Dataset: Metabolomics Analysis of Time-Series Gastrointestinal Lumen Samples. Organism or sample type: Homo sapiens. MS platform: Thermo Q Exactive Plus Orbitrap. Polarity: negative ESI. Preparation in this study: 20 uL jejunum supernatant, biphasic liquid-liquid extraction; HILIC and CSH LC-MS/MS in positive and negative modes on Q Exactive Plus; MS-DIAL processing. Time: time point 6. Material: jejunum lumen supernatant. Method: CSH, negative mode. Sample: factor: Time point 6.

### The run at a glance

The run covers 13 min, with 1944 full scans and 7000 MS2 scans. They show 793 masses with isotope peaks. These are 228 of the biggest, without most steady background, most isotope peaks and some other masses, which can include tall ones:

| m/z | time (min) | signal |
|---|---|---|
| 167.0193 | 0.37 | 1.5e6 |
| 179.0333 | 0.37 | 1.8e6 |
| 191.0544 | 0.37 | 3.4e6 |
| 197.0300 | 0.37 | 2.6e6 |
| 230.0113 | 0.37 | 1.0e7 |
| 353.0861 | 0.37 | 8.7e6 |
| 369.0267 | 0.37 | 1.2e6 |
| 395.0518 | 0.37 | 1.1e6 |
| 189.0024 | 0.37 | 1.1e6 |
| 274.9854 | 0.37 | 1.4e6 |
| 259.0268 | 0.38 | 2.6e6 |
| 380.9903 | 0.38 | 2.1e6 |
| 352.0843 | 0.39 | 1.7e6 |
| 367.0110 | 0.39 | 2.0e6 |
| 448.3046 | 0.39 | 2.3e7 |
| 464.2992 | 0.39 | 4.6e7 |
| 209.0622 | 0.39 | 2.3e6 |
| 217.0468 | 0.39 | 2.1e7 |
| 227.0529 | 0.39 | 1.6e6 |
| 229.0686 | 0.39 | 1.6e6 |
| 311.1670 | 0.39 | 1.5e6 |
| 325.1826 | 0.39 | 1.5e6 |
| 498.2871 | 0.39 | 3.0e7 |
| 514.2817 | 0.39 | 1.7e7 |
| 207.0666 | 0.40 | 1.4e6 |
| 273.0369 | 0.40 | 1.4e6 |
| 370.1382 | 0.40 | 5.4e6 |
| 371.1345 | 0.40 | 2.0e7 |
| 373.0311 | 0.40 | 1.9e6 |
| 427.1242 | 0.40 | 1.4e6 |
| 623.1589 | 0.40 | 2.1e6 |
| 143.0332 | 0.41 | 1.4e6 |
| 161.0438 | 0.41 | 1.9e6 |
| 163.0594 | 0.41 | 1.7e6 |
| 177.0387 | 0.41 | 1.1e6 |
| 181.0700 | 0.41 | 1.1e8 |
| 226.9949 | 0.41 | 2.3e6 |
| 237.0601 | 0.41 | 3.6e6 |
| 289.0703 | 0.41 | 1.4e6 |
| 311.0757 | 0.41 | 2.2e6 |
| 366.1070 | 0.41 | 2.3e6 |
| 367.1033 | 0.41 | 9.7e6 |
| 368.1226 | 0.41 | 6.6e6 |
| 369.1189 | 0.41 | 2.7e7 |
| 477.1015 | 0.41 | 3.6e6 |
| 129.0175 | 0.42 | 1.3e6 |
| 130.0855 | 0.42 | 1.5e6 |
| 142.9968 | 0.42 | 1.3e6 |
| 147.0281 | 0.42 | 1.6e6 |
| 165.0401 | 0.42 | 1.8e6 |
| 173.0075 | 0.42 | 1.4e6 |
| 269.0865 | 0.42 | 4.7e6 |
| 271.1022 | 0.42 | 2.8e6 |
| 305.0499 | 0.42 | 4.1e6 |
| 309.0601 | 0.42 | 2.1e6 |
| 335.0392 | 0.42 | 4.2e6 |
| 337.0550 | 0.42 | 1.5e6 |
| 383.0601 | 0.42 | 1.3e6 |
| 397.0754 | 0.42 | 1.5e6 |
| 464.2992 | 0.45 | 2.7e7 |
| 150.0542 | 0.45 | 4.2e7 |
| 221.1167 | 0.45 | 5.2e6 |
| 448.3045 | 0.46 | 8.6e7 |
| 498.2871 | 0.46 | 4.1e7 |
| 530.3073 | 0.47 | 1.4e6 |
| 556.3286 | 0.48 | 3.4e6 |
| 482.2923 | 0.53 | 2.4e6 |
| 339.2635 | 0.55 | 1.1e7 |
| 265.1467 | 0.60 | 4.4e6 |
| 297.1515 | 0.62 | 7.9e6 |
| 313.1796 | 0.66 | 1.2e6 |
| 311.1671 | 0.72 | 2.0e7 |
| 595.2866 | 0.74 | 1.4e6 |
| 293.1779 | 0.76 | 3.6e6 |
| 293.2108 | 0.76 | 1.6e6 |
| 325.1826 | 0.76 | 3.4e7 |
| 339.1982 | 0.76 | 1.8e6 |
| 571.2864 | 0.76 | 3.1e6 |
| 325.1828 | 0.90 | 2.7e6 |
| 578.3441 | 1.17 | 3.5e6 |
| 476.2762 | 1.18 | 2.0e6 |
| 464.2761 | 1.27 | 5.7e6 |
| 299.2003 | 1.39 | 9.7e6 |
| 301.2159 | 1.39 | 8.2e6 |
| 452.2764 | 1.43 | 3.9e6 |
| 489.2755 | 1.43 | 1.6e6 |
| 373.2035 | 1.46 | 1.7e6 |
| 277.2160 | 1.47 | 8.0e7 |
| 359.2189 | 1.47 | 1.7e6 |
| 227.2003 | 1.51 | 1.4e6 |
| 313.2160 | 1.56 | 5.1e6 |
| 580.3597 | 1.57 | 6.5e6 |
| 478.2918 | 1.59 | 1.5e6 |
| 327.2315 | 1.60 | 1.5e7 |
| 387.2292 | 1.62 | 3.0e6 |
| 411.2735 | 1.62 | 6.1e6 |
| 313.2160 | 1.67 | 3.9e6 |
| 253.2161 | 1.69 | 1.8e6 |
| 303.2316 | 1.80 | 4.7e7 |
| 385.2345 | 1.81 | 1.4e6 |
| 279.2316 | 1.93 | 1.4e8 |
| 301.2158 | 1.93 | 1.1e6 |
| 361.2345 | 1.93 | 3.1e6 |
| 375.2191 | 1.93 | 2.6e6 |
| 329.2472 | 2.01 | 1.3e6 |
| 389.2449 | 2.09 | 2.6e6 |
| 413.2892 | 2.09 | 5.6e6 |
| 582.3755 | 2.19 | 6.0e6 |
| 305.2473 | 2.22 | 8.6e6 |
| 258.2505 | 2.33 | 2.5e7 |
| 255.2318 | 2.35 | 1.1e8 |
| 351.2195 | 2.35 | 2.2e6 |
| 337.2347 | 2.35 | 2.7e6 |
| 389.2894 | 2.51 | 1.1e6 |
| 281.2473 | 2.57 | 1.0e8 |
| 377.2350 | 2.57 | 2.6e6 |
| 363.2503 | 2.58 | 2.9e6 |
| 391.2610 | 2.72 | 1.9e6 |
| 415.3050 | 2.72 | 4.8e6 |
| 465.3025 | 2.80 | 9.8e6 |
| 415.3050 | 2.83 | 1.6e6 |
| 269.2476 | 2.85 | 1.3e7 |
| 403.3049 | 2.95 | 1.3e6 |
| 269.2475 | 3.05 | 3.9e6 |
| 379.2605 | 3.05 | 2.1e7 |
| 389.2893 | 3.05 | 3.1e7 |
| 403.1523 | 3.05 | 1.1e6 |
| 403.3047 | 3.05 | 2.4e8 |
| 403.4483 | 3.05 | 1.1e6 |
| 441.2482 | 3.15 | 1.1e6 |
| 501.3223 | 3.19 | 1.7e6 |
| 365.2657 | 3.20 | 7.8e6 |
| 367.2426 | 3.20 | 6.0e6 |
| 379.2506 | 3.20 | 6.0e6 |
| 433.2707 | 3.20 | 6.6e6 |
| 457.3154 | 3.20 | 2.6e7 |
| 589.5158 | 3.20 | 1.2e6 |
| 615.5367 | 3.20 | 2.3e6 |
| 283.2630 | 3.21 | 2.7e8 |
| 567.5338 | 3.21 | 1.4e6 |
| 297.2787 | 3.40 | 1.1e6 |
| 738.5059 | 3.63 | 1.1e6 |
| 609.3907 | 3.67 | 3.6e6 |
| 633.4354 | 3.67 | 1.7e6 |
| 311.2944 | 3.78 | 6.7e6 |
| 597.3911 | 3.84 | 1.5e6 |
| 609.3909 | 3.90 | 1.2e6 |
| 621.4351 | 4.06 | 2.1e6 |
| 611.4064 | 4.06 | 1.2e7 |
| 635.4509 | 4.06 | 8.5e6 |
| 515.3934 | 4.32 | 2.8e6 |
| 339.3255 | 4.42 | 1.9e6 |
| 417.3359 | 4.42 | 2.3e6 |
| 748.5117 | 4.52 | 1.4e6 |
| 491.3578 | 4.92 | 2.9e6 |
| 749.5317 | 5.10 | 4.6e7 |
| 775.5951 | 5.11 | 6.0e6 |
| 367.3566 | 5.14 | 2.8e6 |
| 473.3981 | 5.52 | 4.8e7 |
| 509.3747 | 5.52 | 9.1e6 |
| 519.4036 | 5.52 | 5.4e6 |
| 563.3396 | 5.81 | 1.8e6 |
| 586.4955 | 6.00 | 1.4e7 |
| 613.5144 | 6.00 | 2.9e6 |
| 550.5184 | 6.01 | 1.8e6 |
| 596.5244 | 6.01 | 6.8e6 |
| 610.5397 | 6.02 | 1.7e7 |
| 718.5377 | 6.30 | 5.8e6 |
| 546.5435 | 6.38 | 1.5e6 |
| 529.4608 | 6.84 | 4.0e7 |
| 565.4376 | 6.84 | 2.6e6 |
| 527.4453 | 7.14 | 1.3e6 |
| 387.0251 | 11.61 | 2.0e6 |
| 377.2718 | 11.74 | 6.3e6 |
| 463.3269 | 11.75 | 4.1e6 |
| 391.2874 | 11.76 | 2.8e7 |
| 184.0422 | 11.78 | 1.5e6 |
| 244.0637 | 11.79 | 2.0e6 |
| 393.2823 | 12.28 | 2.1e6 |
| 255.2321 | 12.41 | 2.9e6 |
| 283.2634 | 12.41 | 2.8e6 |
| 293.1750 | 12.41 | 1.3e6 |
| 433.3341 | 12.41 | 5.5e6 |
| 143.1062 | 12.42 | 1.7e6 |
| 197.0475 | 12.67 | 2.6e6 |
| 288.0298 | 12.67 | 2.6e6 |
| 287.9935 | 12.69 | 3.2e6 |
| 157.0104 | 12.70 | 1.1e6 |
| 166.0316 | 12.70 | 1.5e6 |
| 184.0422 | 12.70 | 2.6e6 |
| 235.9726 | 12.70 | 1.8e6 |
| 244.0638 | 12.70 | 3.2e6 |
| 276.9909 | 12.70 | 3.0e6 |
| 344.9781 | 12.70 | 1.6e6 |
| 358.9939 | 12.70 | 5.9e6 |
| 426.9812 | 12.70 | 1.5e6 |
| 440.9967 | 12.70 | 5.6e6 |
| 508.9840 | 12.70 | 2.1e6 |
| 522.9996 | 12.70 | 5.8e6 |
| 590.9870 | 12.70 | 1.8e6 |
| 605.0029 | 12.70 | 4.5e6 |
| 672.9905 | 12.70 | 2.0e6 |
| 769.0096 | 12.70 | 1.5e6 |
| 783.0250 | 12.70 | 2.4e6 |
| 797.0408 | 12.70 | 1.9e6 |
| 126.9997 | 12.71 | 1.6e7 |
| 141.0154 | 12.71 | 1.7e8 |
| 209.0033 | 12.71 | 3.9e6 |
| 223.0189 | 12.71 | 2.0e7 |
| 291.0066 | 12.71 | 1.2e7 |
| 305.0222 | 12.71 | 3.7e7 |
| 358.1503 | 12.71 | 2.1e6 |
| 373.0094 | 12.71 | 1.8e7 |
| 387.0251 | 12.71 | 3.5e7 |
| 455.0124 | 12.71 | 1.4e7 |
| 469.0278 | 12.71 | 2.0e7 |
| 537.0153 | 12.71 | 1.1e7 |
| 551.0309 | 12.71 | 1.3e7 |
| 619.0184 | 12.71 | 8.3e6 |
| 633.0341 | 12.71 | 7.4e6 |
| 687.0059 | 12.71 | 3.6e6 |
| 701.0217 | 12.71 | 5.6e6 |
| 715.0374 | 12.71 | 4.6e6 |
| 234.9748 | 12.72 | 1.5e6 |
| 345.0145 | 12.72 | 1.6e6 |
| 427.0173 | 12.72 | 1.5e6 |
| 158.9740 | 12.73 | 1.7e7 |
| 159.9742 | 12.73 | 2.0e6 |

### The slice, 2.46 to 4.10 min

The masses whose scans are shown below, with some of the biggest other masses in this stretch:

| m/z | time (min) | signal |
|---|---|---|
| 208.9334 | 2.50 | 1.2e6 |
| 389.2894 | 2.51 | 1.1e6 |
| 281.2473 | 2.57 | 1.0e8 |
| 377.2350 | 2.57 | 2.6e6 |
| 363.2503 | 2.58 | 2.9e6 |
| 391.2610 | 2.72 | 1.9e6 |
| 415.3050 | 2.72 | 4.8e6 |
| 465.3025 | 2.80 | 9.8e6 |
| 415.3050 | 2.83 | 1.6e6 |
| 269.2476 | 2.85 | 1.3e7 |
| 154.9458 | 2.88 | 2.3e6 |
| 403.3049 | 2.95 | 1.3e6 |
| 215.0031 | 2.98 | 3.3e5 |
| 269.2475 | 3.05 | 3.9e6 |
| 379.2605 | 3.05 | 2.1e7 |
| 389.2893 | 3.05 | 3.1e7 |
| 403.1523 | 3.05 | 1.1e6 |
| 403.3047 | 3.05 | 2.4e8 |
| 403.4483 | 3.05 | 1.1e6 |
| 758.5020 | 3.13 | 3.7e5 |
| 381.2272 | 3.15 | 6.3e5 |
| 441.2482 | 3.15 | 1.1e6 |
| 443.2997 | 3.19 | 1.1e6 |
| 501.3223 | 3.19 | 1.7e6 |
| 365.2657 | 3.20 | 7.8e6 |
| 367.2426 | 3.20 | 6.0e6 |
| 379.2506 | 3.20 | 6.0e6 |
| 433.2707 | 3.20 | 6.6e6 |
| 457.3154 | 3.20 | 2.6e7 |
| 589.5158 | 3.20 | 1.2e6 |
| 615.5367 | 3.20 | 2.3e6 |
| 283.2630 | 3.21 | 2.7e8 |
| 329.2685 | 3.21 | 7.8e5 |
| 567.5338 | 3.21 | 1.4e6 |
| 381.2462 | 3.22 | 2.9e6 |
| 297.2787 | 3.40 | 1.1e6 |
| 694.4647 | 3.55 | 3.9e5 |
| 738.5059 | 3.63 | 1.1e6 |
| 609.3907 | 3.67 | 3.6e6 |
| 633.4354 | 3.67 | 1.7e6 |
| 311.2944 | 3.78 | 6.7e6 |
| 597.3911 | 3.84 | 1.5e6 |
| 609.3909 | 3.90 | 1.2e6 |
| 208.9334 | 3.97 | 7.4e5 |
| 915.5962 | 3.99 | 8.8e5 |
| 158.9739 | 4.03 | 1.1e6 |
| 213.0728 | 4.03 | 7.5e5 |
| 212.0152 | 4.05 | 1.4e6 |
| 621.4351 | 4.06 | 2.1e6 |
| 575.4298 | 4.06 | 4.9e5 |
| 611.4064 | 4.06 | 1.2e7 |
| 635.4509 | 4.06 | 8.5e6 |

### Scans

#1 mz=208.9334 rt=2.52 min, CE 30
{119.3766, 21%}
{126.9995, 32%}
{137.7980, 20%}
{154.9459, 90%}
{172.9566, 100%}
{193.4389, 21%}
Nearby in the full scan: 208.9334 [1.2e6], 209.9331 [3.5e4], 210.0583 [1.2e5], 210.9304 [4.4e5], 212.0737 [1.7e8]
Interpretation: Composition C7H4Cl3O-; not identified further. This scan alone may not settle the call.

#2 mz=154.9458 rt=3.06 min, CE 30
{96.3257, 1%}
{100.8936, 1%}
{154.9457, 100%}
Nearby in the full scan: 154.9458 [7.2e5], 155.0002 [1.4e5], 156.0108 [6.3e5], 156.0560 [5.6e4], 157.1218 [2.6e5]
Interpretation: Tentative composition C7HCl2-. Possibly formed in the source.

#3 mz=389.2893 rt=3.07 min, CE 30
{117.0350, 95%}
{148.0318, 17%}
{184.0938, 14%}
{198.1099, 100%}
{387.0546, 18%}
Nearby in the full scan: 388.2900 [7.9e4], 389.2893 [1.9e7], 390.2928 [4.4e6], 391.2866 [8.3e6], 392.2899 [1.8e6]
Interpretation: Tentative composition C21H41O6-. This scan alone may not settle the call. Much of the strong signal is not assigned to this ion.

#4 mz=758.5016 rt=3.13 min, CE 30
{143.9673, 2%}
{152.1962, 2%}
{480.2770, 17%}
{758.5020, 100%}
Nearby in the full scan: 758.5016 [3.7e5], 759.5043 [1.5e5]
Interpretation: Tentative composition C44H72NO7S-. This scan alone may not settle the call. (p = 0.70).
Assigned peaks:
  480.2770 C26H42NO5S-
  758.5020 C44H72NO7S- precursor
Candidates for C44H73NO7S [M-H]-, with the chance of each:
  CCC=CCC=CCC=CCCCCCCCC(=O)OC1CCC2(C)C(CCC3C2CC(O)C2(C)C(C(C)CCC(=O)NCCS(=O)(=O)O)CCC32)C1: 28%
  other: 72%

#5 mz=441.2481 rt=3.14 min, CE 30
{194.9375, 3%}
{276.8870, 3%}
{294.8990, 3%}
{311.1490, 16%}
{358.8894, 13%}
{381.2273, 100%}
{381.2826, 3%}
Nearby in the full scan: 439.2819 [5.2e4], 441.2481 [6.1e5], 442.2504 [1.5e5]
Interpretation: Mass differences fit C2H4O2 to 381.2273. Tentative formulas, best first: C24H33N4O4-, score 0.17. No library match.

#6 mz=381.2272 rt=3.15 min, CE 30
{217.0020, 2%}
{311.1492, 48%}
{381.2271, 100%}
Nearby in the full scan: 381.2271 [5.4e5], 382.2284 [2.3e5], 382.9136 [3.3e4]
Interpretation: Tentative composition C21H33O6-. This ion alone may not settle the call. (p = 0.66).
Assigned peaks:
  311.1492 C16H23O6-
  381.2271 C21H33O6- precursor

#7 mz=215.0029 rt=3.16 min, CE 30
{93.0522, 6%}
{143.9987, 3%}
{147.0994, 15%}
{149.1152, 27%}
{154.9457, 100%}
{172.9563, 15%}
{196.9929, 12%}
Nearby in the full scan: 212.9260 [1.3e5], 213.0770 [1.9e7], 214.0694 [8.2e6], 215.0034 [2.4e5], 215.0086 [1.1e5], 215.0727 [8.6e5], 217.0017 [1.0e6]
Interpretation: Tentative formulas, best first: C10H9Cl2O-, score 0.78. If right, neutral C10H10Cl2O, [M-H]-. Under C10H9Cl2O-: assigned ions: 196.9929 C10H7Cl2-, 172.9563 C7H3Cl2O-. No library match. The spectrum may be mixed.

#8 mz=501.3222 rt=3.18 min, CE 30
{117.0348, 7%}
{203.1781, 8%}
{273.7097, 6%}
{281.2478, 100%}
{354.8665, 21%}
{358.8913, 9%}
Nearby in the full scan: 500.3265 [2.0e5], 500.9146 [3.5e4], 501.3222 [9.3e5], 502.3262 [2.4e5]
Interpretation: Tentative composition C30H45O6-. This scan alone may not settle the call. (p = 0.82).
Assigned peaks:
  117.0348 C8H5O-
  203.1781 C15H23-
  281.2478 C18H33O2-

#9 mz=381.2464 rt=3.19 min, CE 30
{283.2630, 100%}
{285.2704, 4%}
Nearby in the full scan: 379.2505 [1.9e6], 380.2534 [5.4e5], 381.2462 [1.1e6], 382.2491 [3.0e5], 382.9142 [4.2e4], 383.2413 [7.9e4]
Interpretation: Tentative formulas, best first: C22H37O3S-, score 0.12. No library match.

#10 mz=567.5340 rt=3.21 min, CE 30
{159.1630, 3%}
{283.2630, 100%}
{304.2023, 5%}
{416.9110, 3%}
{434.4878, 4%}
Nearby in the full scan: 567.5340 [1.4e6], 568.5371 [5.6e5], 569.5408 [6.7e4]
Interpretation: Composition C36H71O4-; not identified further. (p = 0.95).
Assigned peaks:
  283.2630 C18H35O2-

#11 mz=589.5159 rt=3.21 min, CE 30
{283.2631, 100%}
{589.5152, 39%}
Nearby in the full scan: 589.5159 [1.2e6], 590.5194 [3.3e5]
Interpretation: Composition C36H70NaO4-; not identified further. This ion alone may not settle the call. (p = 0.93).
Assigned peaks:
  283.2631 C18H35O2-
  589.5152 C36H70NaO4- precursor

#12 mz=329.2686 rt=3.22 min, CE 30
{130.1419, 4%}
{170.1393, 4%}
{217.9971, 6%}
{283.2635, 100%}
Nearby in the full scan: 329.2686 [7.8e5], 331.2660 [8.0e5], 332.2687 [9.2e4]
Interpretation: Composition C19H37O4-; not identified further. (p = 1.00).
Assigned peaks:
  283.2635 C18H35O2-

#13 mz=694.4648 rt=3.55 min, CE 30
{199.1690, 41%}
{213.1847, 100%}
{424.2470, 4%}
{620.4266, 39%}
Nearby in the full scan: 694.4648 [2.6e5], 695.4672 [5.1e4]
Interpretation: Fragments are those of a phosphatidylcholine. Mass fits PC 12:0_13:0, C33H66NO8P, as [M+CH3COO]-. Branching and the place of the chain on the backbone are not determined.
Assigned peaks:
  199.1690 C12H23O2-
  213.1847 C13H25O2-
  620.4266 C32H63NO8P-

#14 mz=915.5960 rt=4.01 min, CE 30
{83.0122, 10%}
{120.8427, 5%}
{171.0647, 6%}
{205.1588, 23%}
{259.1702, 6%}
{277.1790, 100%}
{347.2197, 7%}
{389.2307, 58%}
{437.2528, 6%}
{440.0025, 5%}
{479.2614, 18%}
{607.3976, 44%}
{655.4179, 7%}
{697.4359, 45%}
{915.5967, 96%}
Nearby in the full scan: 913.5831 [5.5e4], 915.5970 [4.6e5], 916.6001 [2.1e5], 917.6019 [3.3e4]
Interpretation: Tentatively CC(C)(C)c1cc(CCC(=O)OCC(CO)(COC(=O)CCc2cc(C(C)(C)C)c(O)c(C(C)(C)C)c2)COC(=O)CCc2cc(C(C)(C)C)c(O)c(C(C)(C)C)c2)cc(C(C)(C)C)c1O (C56H84O10, [M-H]-). (p = 0.62).
Assigned peaks:
  171.0647 C8H11O4-
  205.1588 C14H21O-
  259.1702 C17H23O2-
  277.1790 C17H25O3-
  347.2197 C21H31O4-
  389.2307 C23H33O5-
  437.2528 C24H37O7-
  479.2614 C26H39O8-
  607.3976 C38H55O6-
  655.4179 C39H59O8-
  915.5967 C56H83O10- precursor
Candidates for C56H84O10 [M-H]-, with the chance of each:
  CC(C)(C)c1cc(CCC(=O)OCC(CO)(COC(=O)CCc2cc(C(C)(C)C)c(O)c(C(C)(C)C)c2)COC(=O)CCc2cc(C(C)(C)C)c(O)c(C(C)(C)C)c2)cc(C(C)(C)C)c1O: 62%
  other: 38%

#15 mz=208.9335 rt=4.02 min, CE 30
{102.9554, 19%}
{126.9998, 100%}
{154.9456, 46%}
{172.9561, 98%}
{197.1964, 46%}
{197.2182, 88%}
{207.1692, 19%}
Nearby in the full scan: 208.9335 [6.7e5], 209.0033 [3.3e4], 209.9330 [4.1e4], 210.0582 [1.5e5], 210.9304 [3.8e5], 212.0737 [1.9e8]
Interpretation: Tentative composition C7H4Cl3O-. This scan alone may not settle the call. Much of the strong signal is not assigned to this ion.

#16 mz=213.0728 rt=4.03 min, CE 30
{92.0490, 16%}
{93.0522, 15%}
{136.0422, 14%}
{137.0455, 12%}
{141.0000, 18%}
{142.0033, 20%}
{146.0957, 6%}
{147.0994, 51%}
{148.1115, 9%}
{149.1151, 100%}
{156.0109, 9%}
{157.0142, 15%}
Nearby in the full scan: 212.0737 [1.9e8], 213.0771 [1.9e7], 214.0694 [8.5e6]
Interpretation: Formula: undetermined. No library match. The spectrum may be mixed.

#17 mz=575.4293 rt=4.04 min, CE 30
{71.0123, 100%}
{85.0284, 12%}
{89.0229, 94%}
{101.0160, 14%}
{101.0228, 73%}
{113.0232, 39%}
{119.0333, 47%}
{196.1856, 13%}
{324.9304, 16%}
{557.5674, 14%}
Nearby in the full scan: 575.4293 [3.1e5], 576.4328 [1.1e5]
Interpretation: Composition C35H59O6-; not identified further. Much of the strong signal is not assigned to this ion.

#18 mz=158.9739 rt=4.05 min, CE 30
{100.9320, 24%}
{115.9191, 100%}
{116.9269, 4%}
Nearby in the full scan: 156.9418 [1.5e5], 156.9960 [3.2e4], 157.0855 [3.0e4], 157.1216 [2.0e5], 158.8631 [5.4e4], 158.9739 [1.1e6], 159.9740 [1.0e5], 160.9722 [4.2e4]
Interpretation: Reads as inorganic or metal-containing ion. (p = 0.80)

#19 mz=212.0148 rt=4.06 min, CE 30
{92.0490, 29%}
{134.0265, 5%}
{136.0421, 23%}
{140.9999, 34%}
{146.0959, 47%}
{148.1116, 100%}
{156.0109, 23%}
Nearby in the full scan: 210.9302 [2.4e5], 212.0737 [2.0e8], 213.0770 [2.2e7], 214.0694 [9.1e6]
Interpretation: Formula: undetermined. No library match. The spectrum may be mixed.

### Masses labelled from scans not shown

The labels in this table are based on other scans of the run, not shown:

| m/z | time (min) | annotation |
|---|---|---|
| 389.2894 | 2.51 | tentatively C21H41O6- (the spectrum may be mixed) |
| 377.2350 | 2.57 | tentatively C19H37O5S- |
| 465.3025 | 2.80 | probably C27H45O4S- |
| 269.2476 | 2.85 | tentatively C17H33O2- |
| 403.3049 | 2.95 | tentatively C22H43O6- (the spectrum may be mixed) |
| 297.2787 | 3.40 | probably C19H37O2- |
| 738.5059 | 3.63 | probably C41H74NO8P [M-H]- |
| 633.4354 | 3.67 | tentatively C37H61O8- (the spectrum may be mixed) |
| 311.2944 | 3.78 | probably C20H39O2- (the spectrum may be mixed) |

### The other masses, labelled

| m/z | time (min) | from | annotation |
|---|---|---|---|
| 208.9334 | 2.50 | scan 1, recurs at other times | probably C7H4Cl3O- (perhaps background, or a peak's tail) |
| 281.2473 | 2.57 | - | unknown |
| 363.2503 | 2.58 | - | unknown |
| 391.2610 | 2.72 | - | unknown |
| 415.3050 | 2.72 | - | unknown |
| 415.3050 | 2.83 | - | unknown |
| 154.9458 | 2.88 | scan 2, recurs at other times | tentatively C7HCl2- (perhaps background, or a peak's tail) |
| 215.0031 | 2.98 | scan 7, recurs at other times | unknown (perhaps background, or a peak's tail) |
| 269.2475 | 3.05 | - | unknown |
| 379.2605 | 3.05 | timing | probably [M+Cl]- of the molecule that gives 389.2893 (tentatively C20H40O4) |
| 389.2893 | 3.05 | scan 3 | tentatively C21H41O6- (the spectrum may be mixed), which with 403.3047 and 379.2605 fits [M+HCOO]- of C20H40O4 |
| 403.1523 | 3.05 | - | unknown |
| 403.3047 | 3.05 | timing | probably [M+CH3COO]- of the molecule that gives 389.2893 (tentatively C20H40O4) |
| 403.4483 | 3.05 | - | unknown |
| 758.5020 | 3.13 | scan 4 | tentatively C44H72NO7S- |
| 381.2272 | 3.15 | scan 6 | tentatively C21H33O6- |
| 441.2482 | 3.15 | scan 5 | unknown |
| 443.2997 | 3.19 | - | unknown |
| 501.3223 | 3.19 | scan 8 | tentatively C30H45O6- |
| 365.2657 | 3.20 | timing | probably [M-H+CH3COONa]- of the molecule that gives 329.2685 (C18H36O2) |
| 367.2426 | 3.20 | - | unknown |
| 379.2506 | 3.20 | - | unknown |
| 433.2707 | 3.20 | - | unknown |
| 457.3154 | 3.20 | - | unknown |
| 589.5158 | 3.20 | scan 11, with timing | probably [2M+Na-2H]- of the molecule that gives 329.2685 (C18H36O2) |
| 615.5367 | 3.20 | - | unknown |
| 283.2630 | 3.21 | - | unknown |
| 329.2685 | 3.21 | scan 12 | C19H37O4-, which with 365.2657, 567.5338 and 589.5158 fits [M+HCOO]- of C18H36O2 |
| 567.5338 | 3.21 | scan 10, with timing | probably [2M-H]- of the molecule that gives 329.2685 (C18H36O2) |
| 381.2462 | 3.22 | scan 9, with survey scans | probably an isotope peak of 379.2506 |
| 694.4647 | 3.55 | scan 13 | PC 12:0_13:0, C33H66NO8P [M+CH3COO]- |
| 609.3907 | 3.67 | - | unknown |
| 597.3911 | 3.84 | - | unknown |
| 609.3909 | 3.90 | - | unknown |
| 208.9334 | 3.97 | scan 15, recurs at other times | tentatively C7H4Cl3O- (the spectrum may be mixed) (perhaps background, or a peak's tail) |
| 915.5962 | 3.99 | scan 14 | tentatively CC(C)(C)c1cc(CCC(=O)OCC(CO)(COC(=O)CCc2cc(C(C)(C)C)c(O)c(C(C)(C)C)c2)COC(=O)CCc2cc(C(C)(C)C)c(O)c(C(C)(C)C)c2)cc(C(C)(C)C)c1O, C56H84O10 [M-H]-, usually a lab contaminant |
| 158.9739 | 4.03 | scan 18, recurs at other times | probably an inorganic or metal-containing ion (perhaps background, or a peak's tail) |
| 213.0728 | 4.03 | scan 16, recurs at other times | unknown (perhaps background, or a peak's tail) |
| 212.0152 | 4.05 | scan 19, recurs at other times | unknown (perhaps background, or a peak's tail) |
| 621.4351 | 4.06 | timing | probably [M+HCOO]- of the molecule that gives 575.4298 (C35H60O6) |
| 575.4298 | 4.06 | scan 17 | probably C35H59O6- (the spectrum may be mixed), which with 621.4351, 635.4509 and 611.4064 fits [M-H]- of C35H60O6 |
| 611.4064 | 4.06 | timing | probably [M+Cl]- of the molecule that gives 575.4298 (C35H60O6) |
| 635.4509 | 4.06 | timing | probably [M+CH3COO]- of the molecule that gives 575.4298 (C35H60O6) |

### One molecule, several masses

- At 3.05 min, 3 masses probably come from one molecule, C20H40O4: 389.2893 [M+HCOO]-, 403.3047 [M+CH3COO]- and 379.2605 [M+Cl]-.
- At 3.21 min, 4 masses probably come from one molecule, C18H36O2: 329.2685 [M+HCOO]-, 365.2657 [M-H+CH3COONa]-, 567.5338 [2M-H]- and 589.5158 [2M+Na-2H]-.
- At 4.06 min, 4 masses probably come from one molecule, C35H60O6: 575.4298 [M-H]-, 621.4351 [M+HCOO]-, 635.4509 [M+CH3COO]- and 611.4064 [M+Cl]-.